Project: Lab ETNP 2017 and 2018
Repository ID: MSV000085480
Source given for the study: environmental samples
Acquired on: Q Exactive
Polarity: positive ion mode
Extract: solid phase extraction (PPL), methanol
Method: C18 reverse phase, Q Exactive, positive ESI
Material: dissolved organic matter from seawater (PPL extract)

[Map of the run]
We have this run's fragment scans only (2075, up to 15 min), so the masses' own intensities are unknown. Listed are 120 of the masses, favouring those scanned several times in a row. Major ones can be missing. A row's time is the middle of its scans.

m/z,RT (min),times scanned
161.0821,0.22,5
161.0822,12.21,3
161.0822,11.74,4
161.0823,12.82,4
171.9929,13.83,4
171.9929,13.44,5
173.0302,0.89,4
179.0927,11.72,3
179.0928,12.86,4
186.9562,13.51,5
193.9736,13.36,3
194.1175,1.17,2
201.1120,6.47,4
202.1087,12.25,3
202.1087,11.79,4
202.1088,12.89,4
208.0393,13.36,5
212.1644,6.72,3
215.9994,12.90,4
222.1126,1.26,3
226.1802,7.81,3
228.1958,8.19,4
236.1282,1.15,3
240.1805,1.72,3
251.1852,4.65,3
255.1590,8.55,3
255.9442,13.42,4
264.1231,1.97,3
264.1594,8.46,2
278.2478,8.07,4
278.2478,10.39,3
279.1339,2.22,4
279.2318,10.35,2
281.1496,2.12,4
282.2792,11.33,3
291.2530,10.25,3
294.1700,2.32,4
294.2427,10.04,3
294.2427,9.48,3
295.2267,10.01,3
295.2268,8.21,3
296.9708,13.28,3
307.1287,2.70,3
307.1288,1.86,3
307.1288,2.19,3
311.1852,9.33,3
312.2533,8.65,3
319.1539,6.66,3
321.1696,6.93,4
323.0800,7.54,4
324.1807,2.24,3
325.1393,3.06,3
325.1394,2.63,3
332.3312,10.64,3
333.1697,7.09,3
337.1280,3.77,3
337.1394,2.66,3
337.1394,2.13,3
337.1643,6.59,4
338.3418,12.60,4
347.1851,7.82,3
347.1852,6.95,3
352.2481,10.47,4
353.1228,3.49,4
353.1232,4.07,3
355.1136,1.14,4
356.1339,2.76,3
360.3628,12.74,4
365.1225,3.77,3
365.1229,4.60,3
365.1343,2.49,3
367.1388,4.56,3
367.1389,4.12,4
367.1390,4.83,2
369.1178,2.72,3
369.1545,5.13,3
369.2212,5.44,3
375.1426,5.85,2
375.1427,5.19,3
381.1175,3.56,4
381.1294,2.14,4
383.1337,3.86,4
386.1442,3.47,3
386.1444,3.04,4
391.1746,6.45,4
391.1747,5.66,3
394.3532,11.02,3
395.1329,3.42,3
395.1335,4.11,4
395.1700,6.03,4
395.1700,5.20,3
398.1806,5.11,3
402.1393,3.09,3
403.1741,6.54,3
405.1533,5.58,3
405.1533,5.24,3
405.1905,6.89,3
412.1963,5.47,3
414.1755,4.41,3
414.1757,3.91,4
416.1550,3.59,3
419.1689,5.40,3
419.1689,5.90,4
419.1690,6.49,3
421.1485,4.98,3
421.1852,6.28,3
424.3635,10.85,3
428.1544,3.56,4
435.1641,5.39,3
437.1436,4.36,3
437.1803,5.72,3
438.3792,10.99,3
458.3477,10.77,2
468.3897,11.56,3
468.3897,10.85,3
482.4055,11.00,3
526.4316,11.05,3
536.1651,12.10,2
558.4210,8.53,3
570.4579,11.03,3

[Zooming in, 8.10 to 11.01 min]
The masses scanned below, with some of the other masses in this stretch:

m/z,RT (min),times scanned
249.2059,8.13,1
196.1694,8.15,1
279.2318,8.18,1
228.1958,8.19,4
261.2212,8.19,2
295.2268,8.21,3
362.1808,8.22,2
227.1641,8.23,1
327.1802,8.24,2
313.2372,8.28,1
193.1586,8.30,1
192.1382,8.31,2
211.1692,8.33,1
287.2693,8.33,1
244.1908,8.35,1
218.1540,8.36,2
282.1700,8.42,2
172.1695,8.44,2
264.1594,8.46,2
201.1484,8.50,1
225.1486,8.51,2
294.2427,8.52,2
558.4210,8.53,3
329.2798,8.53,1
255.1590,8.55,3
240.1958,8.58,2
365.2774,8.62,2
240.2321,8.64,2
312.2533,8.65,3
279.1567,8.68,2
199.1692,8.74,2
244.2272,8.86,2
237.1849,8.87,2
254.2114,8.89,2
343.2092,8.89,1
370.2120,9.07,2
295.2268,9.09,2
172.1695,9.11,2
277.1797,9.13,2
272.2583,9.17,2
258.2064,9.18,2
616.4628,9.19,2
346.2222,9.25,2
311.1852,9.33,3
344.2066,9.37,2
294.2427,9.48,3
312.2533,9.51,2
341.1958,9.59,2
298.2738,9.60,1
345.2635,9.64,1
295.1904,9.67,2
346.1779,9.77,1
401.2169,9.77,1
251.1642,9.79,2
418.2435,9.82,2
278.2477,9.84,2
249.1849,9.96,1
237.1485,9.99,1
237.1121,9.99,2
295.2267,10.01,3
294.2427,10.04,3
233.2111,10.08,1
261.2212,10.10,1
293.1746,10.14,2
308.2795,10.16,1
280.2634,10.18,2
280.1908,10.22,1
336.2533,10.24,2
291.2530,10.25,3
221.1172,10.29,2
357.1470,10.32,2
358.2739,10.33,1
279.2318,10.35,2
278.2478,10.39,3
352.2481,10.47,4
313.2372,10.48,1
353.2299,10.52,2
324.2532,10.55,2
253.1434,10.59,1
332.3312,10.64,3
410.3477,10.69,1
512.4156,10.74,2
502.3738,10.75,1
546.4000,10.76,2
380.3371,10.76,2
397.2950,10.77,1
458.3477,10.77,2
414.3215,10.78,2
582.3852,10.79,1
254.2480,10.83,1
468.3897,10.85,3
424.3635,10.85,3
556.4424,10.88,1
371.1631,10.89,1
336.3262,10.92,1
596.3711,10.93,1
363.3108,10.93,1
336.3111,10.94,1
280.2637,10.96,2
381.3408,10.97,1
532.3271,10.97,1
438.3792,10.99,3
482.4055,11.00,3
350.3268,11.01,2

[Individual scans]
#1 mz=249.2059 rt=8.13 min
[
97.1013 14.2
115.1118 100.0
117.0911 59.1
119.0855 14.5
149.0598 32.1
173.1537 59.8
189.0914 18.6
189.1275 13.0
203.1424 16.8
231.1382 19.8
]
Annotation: C13H29O4+; most likely C13H28O4 as [M+H]+. No structure assigned. Class: Organooxygen compounds.
Fragment ions:
  97.1013 C7H13+
  115.1118 C7H15O+
  117.0911 C6H13O2+
  119.0855 C9H11+
  173.1537 C10H21O2+ (loss of C3H8O2)

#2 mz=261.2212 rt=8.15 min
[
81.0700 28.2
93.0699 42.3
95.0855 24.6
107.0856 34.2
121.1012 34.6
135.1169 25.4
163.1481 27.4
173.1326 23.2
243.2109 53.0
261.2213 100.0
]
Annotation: Ion formula C18H29O+; adduct and structure open.
Fragment ions:
  81.0700 C6H9+
  93.0699 C7H9+
  95.0855 C7H11+
  107.0856 C8H11+
  121.1012 C9H13+
  135.1169 C10H15+
  163.1481 C12H19+ (loss of C6H10O)
  173.1326 C13H17+ (loss of C5H12O)
  243.2109 C18H27+ (loss of H2O)
  261.2213 C18H29O+ precursor

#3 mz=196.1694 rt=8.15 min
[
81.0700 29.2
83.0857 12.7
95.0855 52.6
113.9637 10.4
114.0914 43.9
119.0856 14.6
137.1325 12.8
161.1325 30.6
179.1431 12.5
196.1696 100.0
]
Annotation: Ion formula C12H22NO+; adduct and structure open.
Fragment ions:
  81.0700 C6H9+
  83.0857 C6H11+
  95.0855 C7H11+
  114.0914 C6H12NO+ (loss of C6H10)
  119.0856 C9H11+
  137.1325 C10H17+ (loss of C2H5NO)
  161.1325 C12H17+ (loss of H2O + NH3)
  179.1431 C12H19O+ (loss of NH3)
  196.1696 C12H22NO+ precursor

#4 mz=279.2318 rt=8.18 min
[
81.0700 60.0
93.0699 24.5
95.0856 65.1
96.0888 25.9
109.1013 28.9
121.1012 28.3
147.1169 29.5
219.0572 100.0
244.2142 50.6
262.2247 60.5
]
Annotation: Ion formula C18H31O2+; adduct and structure open.

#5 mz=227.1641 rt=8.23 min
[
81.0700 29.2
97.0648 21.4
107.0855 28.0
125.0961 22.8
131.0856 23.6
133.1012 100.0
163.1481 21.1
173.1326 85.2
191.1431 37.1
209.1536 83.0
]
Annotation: Ion formula C13H23O3+; adduct and structure open.
Fragment ions:
  81.0700 C6H9+
  97.0648 C6H9O+
  107.0855 C8H11+
  125.0961 C8H13O+
  131.0856 C10H11+
  133.1012 C10H13+
  163.1481 C12H19+ (loss of CH2O2 + H2O)
  173.1326 C13H17+ (loss of 3 H2O)
  191.1431 C13H19O+ (loss of 2 H2O)
  209.1536 C13H21O2+ (loss of H2O)

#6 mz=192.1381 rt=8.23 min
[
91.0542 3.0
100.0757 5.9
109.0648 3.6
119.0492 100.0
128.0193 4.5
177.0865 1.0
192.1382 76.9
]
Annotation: Ion formula C12H18NO+; adduct and structure open. Class: Benzene and substituted derivatives.
Fragment ions:
  100.0757 C5H10NO+ (loss of C7H8)
  119.0492 C8H7O+ (loss of C4H11N)
  192.1382 C12H18NO+ precursor

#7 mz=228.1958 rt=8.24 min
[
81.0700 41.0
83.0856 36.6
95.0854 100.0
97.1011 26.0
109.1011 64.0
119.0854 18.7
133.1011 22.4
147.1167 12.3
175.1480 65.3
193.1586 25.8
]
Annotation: Ion formula C13H26NO2+; adduct and structure open. Class: Fatty Acyls.
Fragment ions:
  81.0700 C6H9+
  83.0856 C6H11+
  95.0854 C7H11+
  97.1011 C7H13+
  109.1011 C8H13+
  119.0854 C9H11+
  133.1011 C10H13+
  147.1167 C11H15+
  175.1480 C13H19+ (loss of 2 H2O + NH3)
  193.1586 C13H21O+ (loss of H2O + NH3)

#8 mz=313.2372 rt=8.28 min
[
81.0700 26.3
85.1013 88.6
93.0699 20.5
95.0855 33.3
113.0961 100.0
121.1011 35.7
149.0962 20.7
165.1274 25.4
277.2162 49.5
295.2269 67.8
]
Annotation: Ion formula C18H33O4+; adduct and structure open.
Fragment ions:
  81.0700 C6H9+
  85.1013 C6H13+
  93.0699 C7H9+
  95.0855 C7H11+
  113.0961 C7H13O+
  121.1011 C9H13+
  149.0962 C10H13O+
  165.1274 C11H17O+
  277.2162 C18H29O2+ (loss of 2 H2O)
  295.2269 C18H31O3+ (loss of H2O)
Structure candidates for C18H32O4 [M+H]+, most likely first:
  10,12-dioxooctadecanoic acid, CCCCCCC(=O)CC(=O)CCCCCCCCC(=O)O, p=13%
  other, p=87%

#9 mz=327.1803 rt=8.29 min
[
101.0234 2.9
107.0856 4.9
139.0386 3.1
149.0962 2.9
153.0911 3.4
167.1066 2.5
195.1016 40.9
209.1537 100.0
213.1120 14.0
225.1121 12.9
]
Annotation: Tentative composition C17H27O6+.
Fragment ions:
  107.0856 C8H11+
  195.1016 C11H15O3+
  209.1537 C13H21O2+
  213.1120 C11H17O4+
  225.1121 C12H17O4+

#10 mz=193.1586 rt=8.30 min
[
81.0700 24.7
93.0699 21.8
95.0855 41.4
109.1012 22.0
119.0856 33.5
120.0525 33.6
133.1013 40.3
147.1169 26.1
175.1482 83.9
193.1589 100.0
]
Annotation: Ion formula C13H21O+; adduct and structure open. Possibly formed in the source.
Fragment ions:
  81.0700 C6H9+
  93.0699 C7H9+
  95.0855 C7H11+ (loss of C6H10O)
  109.1012 C8H13+ (loss of C5H8O)
  119.0856 C9H11+ (loss of C4H10O)
  133.1013 C10H13+ (loss of C3H8O)
  147.1169 C11H15+ (loss of C2H6O)
  175.1482 C13H19+ (loss of H2O)
  193.1589 C13H21O+ precursor

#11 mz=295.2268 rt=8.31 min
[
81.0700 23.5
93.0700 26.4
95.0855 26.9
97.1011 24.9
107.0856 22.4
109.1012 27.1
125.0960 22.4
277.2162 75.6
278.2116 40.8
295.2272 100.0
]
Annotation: Ion formula C18H31O3+; adduct and structure open.
Fragment ions:
  81.0700 C6H9+
  93.0700 C7H9+
  95.0855 C7H11+
  97.1011 C7H13+
  107.0856 C8H11+
  109.1012 C8H13+
  125.0960 C8H13O+
  277.2162 C18H29O2+ (loss of H2O)
  295.2272 C18H31O3+ precursor

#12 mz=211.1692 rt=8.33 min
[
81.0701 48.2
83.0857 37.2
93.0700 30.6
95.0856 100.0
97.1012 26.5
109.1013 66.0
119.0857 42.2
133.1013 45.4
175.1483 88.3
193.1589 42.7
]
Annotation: Likely the lipid FA 13:1;O (C13H24O3, [M+H-H2O]+).
Fragment ions:
  81.0701 C6H9+
  83.0857 C6H11+
  93.0700 C7H9+
  95.0856 C7H11+
  97.1012 C7H13+
  109.1013 C8H13+
  133.1013 C10H13+
  175.1483 C13H19+ (loss of 2 H2O)
  193.1589 C13H21O+ (loss of H2O)

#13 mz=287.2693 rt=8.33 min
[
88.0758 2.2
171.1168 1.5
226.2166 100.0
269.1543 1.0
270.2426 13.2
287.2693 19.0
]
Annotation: C16H35N2O2+; most likely C16H34N2O2 as [M+H]+. No structure assigned.
Fragment ions:
  226.2166 C14H28NO+ (loss of C2H7NO)
  270.2426 C16H32NO2+ (loss of NH3)
  287.2693 C16H35N2O2+ precursor
Structure candidates for C16H34N2O2 [M+H]+, most likely first:
  N-[2-(2-hydroxyethylamino)ethyl]dodecanamide, CCCCCCCCCCCC(=O)NCCNCCO, p=23%
  other, p=77%

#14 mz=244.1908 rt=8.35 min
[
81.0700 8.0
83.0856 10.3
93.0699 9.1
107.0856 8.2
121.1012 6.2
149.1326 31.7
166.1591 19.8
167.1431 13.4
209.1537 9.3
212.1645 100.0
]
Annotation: C13H26NO3+; most likely C13H25NO3 as [M+H]+. No structure assigned. Class: Fatty Acyls.
Fragment ions:
  81.0700 C6H9+
  83.0856 C6H11+
  93.0699 C7H9+
  107.0856 C8H11+
  121.1012 C9H13+
  149.1326 C11H17+
  166.1591 C11H20N+ (loss of C2H6O3)
  167.1431 C11H19O+ (loss of C2H7NO2)
  209.1537 C13H21O2+ (loss of H2O + NH3)
  212.1645 C12H22NO2+ (loss of CH4O)

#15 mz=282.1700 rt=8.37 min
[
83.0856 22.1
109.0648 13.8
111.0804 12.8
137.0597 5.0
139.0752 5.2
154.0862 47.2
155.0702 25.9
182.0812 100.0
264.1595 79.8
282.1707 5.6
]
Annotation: C15H24NO4+; most likely C15H23NO4 as [M+H]+. No structure assigned.
Fragment ions:
  83.0856 C6H11+
  109.0648 C7H9O+
  111.0804 C7H11O+
  137.0597 C8H9O2+
  139.0752 C8H11O2+
  154.0862 C8H12NO2+
  155.0702 C8H11O3+
  182.0812 C9H12NO3+
  264.1595 C15H22NO3+ (loss of H2O)
  282.1707 C15H24NO4+ precursor

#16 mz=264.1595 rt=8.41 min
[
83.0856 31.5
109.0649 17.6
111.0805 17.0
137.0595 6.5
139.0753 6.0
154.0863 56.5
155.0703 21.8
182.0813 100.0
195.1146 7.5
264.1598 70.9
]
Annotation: Comes out with scan 15, and together they fit one molecule, C15H23NO4, as [M+H]+ there and [M+H-H2O]+ here. That would make the ion C15H22NO3+.
Fragment ions:
  83.0856 C6H11+
  109.0649 C7H9O+
  111.0805 C7H11O+
  137.0595 C8H9O2+
  139.0753 C8H11O2+
  154.0863 C8H12NO2+
  155.0703 C8H11O3+
  182.0813 C9H12NO3+ (loss of C6H10)
  264.1598 C15H22NO3+ precursor

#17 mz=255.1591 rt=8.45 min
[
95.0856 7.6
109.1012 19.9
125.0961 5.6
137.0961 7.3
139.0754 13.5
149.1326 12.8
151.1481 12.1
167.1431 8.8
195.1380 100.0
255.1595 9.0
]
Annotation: Ion formula C14H23O4+; adduct and structure open.
Fragment ions:
  95.0856 C7H11+
  109.1012 C8H13+
  125.0961 C8H13O+
  137.0961 C9H13O+
  139.0754 C8H11O2+
  149.1326 C11H17+
  151.1481 C11H19+
  167.1431 C11H19O+ (loss of C3H4O3)
  195.1380 C12H19O2+ (loss of C2H4O2)
  255.1595 C14H23O4+ precursor

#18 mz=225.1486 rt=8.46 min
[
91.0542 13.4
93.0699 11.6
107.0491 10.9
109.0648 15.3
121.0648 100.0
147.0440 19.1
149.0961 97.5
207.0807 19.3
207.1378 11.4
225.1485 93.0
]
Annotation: Ion formula C13H21O3+; adduct and structure open.
Fragment ions:
  91.0542 C7H7+
  93.0699 C7H9+
  107.0491 C7H7O+
  109.0648 C7H9O+
  121.0648 C8H9O+
  149.0961 C10H13O+ (loss of C3H8O2)
  207.1378 C13H19O2+ (loss of H2O)
  225.1485 C13H21O3+ precursor

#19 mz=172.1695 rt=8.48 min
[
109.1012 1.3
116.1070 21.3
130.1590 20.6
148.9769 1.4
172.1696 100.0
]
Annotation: C10H22NO+; most likely C10H21NO as [M+H]+. No structure assigned. Class: Carboxylic acids and derivatives.
Fragment ions:
  109.1012 C8H13+
  116.1070 C6H14NO+ (loss of C4H8)
  130.1590 C8H20N+ (loss of C2H2O)
  172.1696 C10H22NO+ precursor
Structure candidates for C10H21NO [M+H]+, most likely first:
  N,N-Dibutylacetamide, CCCCN(CCCC)C(C)=O, p=17%
  other, p=83%

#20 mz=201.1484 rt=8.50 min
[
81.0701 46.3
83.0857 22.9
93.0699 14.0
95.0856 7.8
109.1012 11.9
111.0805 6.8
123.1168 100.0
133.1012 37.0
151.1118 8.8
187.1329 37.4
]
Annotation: Ion formula C11H21O3+; adduct and structure open. Class: Fatty Acyls.
Fragment ions:
  81.0701 C6H9+
  83.0857 C6H11+
  93.0699 C7H9+
  95.0856 C7H11+
  109.1012 C8H13+ (loss of C3H8O3)
  111.0805 C7H11O+ (loss of C4H10O2)
  123.1168 C9H15+ (loss of C2H6O3)
  133.1012 C10H13+
  151.1118 C10H15O+
  187.1329 C10H19O3+ (loss of CH2)

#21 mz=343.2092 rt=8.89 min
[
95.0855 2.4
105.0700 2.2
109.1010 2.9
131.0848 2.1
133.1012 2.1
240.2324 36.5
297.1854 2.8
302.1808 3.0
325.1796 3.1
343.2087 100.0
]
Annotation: Small ions: 133.1012 C10H13+, 109.1010 C8H13+, 105.0700 C8H9+, 95.0855 C7H11+. No confident formula. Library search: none.

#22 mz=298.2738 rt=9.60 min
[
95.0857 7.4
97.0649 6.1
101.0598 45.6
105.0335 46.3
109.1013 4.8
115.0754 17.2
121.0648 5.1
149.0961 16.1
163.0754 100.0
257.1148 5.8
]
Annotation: Ion formula C18H36NO2+; adduct and structure open.

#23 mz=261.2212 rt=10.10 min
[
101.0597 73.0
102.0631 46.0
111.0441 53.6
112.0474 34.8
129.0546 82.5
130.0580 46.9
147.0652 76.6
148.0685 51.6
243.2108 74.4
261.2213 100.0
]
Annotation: Ion formula C18H29O+; adduct and structure open.

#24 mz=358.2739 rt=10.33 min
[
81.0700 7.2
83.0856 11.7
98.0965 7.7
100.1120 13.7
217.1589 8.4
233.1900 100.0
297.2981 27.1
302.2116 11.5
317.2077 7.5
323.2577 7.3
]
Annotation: C23H36NO2+; most likely C23H35NO2 as [M+H]+. No structure assigned.
Fragment ions:
  81.0700 C6H9+
  83.0856 C6H11+
  98.0965 C6H12N+
  100.1120 C6H14N+
  217.1589 C15H21O+
  233.1900 C16H25O+
  302.2116 C19H28NO2+ (loss of C4H8)

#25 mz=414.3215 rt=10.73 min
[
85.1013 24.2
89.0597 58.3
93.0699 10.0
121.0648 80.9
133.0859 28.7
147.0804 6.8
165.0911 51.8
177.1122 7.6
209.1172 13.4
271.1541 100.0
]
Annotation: C23H44NO5+; most likely C23H40O5 as [M+NH4]+. No structure assigned.
Fragment ions:
  85.1013 C6H13+
  93.0699 C7H9+
  121.0648 C8H9O+
  147.0804 C10H11O+
  165.0911 C10H13O2+
  209.1172 C12H17O3+
  271.1541 C14H23O5+

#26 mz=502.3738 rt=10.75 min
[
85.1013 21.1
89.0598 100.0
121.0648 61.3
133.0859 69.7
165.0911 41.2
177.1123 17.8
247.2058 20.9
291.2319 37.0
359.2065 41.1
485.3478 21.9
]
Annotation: C27H52NO7+; most likely C27H48O7 as [M+NH4]+. No structure assigned. Class: Benzene and substituted derivatives.
Fragment ions:
  85.1013 C6H13+
  121.0648 C8H9O+
  165.0911 C10H13O2+
  247.2058 C17H27O+
  359.2065 C18H31O7+
  485.3478 C27H49O7+ (loss of NH3)
Structure candidates for C27H48O7 [M+NH4]+, most likely first:
  CCCCCCC(C)(C)c1ccc(OCCOCCOCCOCCOCCOCCO)cc1, p=21%
  CCCCCCCCCc1ccc(OCCOCCOCCOCCOCCOCCO)cc1, p=14%
  other, p=65%

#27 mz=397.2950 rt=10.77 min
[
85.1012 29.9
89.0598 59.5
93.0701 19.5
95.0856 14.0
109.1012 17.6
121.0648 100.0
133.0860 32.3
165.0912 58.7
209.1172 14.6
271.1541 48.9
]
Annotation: Comes out with scan 25, and together they fit one molecule, C23H40O5, as [M+NH4]+ there and [M+H]+ here. That would make the ion C23H41O5+.
Fragment ions:
  85.1012 C6H13+
  93.0701 C7H9+
  95.0856 C7H11+
  109.1012 C8H13+
  121.0648 C8H9O+
  165.0912 C10H13O2+
  209.1172 C12H17O3+
  271.1541 C14H23O5+
Structure candidates for C23H40O5 [M+H]+, most likely first:
  nonoxynol 4, CCCCCCCCCc1ccc(OCCOCCOCCOCCO)cc1, p=22%
  other, p=78%

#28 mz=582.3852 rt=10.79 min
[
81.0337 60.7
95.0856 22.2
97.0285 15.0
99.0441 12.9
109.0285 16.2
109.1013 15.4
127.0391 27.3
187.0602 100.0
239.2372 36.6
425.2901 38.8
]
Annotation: [M+NH4]+ of C28H52O11; a weak lead is CCCCCCCCCCCCCCCC(=O)OC1C(O)C(COC(C)=O)OC(OCC(O)C(O)CO)C1O or something close to it. Class: Saccharolipids.
Fragment ions:
  81.0337 C5H5O+
  95.0856 C7H11+
  97.0285 C5H5O2+
  99.0441 C5H7O2+
  109.0285 C6H5O2+
  109.1013 C8H13+
  127.0391 C6H7O3+
  187.0602 C8H11O5+
  239.2372 C16H31O+

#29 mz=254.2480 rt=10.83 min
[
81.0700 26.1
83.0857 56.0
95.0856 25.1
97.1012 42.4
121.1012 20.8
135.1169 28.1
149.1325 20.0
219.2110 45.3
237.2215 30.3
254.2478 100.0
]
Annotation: C16H32NO+; most likely C16H31NO as [M+H]+. No structure assigned.
Fragment ions:
  81.0700 C6H9+
  83.0857 C6H11+
  95.0856 C7H11+
  97.1012 C7H13+
  121.1012 C9H13+
  135.1169 C10H15+
  219.2110 C16H27+ (loss of H2O + NH3)
  237.2215 C16H29O+ (loss of NH3)
  254.2478 C16H32NO+ precursor

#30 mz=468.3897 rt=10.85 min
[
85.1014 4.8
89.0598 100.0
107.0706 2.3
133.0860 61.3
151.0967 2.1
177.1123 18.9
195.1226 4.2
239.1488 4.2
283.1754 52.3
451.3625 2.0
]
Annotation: C24H54NO7+; most likely C24H50O7 as [M+NH4]+. No structure assigned. Class: Organooxygen compounds.
Fragment ions:
  85.1014 C6H13+
  195.1226 C8H19O5+
  239.1488 C10H23O6+
  283.1754 C12H27O7+
Structure candidates for C24H50O7 [M+NH4]+, most likely first:
  Hexaethylene glycol monododecyl ether, CCCCCCCCCCCCOCCOCCOCCOCCOCCOCCO, p=38%
  CCCCCCCCCCC(C)OCCOCCOCCOCCOCCOCCO (in silico), p=5%
  other, p=57%

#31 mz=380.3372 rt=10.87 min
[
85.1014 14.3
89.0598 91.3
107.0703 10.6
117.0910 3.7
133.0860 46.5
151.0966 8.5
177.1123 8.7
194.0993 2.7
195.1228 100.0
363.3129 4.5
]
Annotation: [M+NH4]+ of C20H42O5; probably 3,6,9,12-Tetraoxatetracosan-1-ol, CCCCCCCCCCCCOCCOCCOCCOCCO or a near isomer.
Fragment ions:
  85.1014 C6H13+
  107.0703 C4H11O3+
  151.0966 C6H15O4+
  195.1228 C8H19O5+

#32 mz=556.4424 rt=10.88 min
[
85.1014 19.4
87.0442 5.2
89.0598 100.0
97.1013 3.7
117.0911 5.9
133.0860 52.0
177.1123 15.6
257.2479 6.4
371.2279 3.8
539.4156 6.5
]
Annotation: [M+NH4]+ of C28H58O9; a weak lead is Octaethylene glycol monododecyl ether, CCCCCCCCCCCCOCCOCCOCCOCCOCCOCCOCCOCCO or something close to it.
Fragment ions:
  85.1014 C6H13+
  87.0442 C4H7O2+
  89.0598 C4H9O2+
  117.0911 C6H13O2+
  133.0860 C6H13O3+
  177.1123 C8H17O4+
  257.2479 C16H33O2+
  539.4156 C28H59O9+ (loss of NH3)

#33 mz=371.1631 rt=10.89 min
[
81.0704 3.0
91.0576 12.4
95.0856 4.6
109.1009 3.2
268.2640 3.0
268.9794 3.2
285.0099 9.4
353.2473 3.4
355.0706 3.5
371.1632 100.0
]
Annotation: Reads as siloxane background ion. This scan alone may not settle the call.

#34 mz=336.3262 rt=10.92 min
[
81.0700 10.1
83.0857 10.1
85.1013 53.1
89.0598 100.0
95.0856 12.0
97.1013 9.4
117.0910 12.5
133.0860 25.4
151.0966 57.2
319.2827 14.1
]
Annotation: Tentative composition C22H42NO+. This scan alone may not settle the call. Much of the strong signal is not assigned to this ion.

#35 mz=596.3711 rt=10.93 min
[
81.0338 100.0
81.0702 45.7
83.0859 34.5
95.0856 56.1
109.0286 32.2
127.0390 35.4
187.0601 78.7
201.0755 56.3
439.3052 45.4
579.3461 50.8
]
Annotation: Mass differences fit NH3 to 579.3461. Small ions: 127.0390 C6H7O3+, 109.0286 C6H5O2+, 95.0856 C7H11+, 83.0859 C6H11+, 81.0702 C6H9+, 81.0338 C5H5O+. Ranked ion formulas (unconfirmed): C32H55NO7P+ 0.43; C31H54N3O6S+ 0.12. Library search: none.

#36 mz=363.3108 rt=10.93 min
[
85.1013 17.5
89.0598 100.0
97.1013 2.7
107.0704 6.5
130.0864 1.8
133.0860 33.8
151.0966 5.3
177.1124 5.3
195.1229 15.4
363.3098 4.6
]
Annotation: [M+H]+ of C20H42O5; a weak lead is 3,6,9,12-Tetraoxatetracosan-1-ol, CCCCCCCCCCCCOCCOCCOCCOCCO or something close to it.
Fragment ions:
  85.1013 C6H13+
  107.0704 C4H11O3+
  151.0966 C6H15O4+
  195.1229 C8H19O5+
  363.3098 C20H43O5+ precursor
Structure candidates for C20H42O5 [M+H]+, most likely first:
  3,6,9,12-Tetraoxatetracosan-1-ol, CCCCCCCCCCCCOCCOCCOCCOCCO, p=30%
  2-[2-[2-[2-(3-methylundecoxy)ethoxy]ethoxy]ethoxy]ethanol, CCCCCCCCC(C)CCOCCOCCOCCOCCO, p=3%
  other, p=67%

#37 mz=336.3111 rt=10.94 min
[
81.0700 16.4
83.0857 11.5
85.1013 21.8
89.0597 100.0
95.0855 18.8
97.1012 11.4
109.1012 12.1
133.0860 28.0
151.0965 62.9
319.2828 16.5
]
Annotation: [M+NH4]+ of C18H38O4; probably Triethylene Glycol Monododecyl Ether, CCCCCCCCCCCCOCCOCCOCCO or a near isomer. Class: Organooxygen compounds.
Fragment ions:
  81.0700 C6H9+
  83.0857 C6H11+
  85.1013 C6H13+
  95.0855 C7H11+
  97.1012 C7H13+
  109.1012 C8H13+
  151.0965 C6H15O4+

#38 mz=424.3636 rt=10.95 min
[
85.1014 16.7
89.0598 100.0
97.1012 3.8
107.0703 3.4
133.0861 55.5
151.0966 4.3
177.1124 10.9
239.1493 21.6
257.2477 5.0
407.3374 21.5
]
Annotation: [M+NH4]+ of C22H46O6; probably Laureth-5, CCCCCCCCCCCCOCCOCCOCCOCCOCCO or a near isomer.
Fragment ions:
  85.1014 C6H13+
  151.0966 C6H15O4+
  239.1493 C10H23O6+
  407.3374 C22H47O6+ (loss of NH3)

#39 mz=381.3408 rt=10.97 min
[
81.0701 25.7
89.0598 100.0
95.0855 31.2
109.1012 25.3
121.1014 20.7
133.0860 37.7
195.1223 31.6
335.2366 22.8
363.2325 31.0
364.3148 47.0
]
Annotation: Mass differences fit NH3 to 364.3148. Small ions: 133.0860 C6H13O3+, 121.1014 C9H13+, 109.1012 C8H13+, 95.0855 C7H11+, 89.0598 C4H9O2+, 81.0701 C6H9+. Often a marker: 133.0860 (polyethylene glycol unit), 89.0598 (polyethylene glycol unit); isomers are possible. No confident formula. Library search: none.

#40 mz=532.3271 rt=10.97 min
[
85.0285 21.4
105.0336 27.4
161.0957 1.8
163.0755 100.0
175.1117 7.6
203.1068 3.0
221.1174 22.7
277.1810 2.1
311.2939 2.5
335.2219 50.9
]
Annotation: C30H46NO7+; most likely C30H42O7 as [M+NH4]+. No structure assigned.
Fragment ions:
  85.0285 C4H5O2+
  105.0336 C7H5O+
  163.0755 C10H11O2+
  175.1117 C12H15O+
  221.1174 C13H17O3+
  335.2219 C20H31O4+

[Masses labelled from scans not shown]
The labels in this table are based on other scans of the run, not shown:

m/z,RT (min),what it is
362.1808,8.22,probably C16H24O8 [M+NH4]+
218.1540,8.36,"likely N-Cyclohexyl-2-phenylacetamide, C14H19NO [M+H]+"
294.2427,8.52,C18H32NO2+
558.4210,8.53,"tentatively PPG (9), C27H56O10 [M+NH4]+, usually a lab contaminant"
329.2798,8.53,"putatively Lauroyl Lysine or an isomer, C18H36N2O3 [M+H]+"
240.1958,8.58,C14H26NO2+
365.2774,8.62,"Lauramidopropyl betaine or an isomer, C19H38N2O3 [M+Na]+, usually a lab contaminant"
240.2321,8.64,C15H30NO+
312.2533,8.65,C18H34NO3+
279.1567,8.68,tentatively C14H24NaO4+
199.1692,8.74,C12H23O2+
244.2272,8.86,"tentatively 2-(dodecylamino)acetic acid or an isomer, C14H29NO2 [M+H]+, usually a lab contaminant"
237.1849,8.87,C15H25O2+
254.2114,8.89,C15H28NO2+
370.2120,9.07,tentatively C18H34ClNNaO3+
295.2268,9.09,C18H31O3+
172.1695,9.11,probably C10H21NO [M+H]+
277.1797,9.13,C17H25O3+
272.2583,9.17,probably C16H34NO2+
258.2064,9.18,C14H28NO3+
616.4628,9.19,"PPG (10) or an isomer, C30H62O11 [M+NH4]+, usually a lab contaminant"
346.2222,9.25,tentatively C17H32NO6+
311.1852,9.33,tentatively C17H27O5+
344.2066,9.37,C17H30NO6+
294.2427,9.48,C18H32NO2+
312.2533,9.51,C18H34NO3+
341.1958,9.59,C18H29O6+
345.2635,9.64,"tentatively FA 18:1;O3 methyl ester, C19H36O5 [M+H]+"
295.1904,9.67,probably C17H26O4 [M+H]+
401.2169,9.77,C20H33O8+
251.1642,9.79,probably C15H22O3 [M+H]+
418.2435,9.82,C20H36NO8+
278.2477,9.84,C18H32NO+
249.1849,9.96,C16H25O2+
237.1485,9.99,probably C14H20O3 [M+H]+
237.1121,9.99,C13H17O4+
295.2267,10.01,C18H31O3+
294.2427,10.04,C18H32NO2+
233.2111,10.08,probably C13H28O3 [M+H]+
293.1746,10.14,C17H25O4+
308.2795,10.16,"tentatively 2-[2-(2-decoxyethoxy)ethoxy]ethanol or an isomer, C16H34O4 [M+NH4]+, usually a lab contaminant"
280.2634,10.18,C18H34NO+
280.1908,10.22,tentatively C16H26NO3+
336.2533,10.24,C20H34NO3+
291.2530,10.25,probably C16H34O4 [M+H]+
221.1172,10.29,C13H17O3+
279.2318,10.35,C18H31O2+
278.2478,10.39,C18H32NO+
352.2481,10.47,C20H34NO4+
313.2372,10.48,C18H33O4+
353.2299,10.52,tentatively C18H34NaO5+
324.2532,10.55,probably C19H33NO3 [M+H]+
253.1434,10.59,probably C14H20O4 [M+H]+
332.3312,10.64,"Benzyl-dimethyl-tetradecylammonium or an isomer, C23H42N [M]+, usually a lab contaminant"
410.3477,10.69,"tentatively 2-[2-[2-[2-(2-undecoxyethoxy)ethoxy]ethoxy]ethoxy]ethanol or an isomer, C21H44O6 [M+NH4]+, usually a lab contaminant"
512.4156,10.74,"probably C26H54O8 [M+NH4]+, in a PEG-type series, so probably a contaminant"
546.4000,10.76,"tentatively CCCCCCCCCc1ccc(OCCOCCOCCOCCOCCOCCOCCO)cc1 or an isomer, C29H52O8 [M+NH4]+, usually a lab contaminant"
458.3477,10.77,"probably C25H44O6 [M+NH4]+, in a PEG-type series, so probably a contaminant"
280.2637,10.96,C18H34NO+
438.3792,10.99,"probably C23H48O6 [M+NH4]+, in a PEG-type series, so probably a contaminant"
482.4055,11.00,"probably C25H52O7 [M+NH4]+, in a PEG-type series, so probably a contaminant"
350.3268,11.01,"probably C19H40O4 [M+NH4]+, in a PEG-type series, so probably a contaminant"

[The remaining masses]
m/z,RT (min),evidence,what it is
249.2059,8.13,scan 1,probably C13H28O4 [M+H]+
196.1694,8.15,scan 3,C12H22NO+
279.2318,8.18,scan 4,probably C18H31O2+
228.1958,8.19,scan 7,C13H26NO2+
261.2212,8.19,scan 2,C18H29O+
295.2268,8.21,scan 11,C18H31O3+
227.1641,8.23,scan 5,C13H23O3+
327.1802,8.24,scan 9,tentatively C17H27O6+
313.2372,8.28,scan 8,C18H33O4+
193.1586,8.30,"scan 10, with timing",probably [M+H-2H2O]+ of the molecule that gives 211.1692 (likely FA 13:1;O)
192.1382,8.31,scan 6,C12H18NO+
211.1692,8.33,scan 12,"likely FA 13:1;O, C13H24O3 [M+H-H2O]+"
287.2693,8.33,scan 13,probably C16H34N2O2 [M+H]+
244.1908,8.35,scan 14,probably C13H25NO3 [M+H]+
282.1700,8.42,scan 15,probably C15H23NO4 [M+H]+
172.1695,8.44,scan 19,probably C10H21NO [M+H]+
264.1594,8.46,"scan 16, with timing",probably [M+H-H2O]+ of the molecule that gives 282.1700 (C15H23NO4)
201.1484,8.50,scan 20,C11H21O3+
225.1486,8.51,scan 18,C13H21O3+
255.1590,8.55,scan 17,C14H23O4+
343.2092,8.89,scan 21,unknown
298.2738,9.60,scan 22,probably C18H36NO2+
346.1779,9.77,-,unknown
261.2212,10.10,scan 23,probably C18H29O+
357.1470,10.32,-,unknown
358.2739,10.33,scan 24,probably C23H35NO2 [M+H]+
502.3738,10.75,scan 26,"probably C27H48O7 [M+NH4]+, in a PEG-type series, so probably a contaminant"
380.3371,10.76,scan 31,"likely 3,6,9,12-Tetraoxatetracosan-1-ol or an isomer, C20H42O5 [M+NH4]+, usually a lab contaminant"
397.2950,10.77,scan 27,probably C23H40O5 [M+H]+
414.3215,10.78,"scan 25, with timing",probably [M+NH4]+ of the molecule that gives 397.2950 (C23H40O5)
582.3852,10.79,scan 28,"tentatively CCCCCCCCCCCCCCCC(=O)OC1C(O)C(COC(C)=O)OC(OCC(O)C(O)CO)C1O or an isomer, C28H52O11 [M+NH4]+"
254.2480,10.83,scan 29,probably C16H31NO [M+H]+
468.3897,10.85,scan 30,"probably C24H50O7 [M+NH4]+, in a PEG-type series, so probably a contaminant"
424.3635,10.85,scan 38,"likely Laureth-5 or an isomer, C22H46O6 [M+NH4]+, usually a lab contaminant"
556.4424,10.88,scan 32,"tentatively Octaethylene glycol monododecyl ether or an isomer, C28H58O9 [M+NH4]+, usually a lab contaminant"
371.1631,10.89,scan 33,probably a siloxane background ion
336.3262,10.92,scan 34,tentatively C22H42NO+ (the spectrum may be mixed)
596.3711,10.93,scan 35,unknown
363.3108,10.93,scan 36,"tentatively 3,6,9,12-Tetraoxatetracosan-1-ol or an isomer, C20H42O5 [M+H]+, usually a lab contaminant"
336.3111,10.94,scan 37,"likely Triethylene Glycol Monododecyl Ether or an isomer, C18H38O4 [M+NH4]+, usually a lab contaminant"
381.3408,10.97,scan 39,unknown
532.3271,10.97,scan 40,probably C30H42O7 [M+NH4]+

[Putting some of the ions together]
- At 8.33 min, 2 masses probably come from one molecule, likely FA 13:1;O (C13H24O3): 211.1692 [M+H-H2O]+ and 193.1586 [M+H-2H2O]+.
- At 8.42 min, 2 masses probably come from one molecule, C15H23NO4: 282.1700 [M+H]+ and 264.1594 [M+H-H2O]+.
- At 10.77 min, 2 masses probably come from one molecule, C23H40O5: 397.2950 [M+H]+ and 414.3215 [M+NH4]+.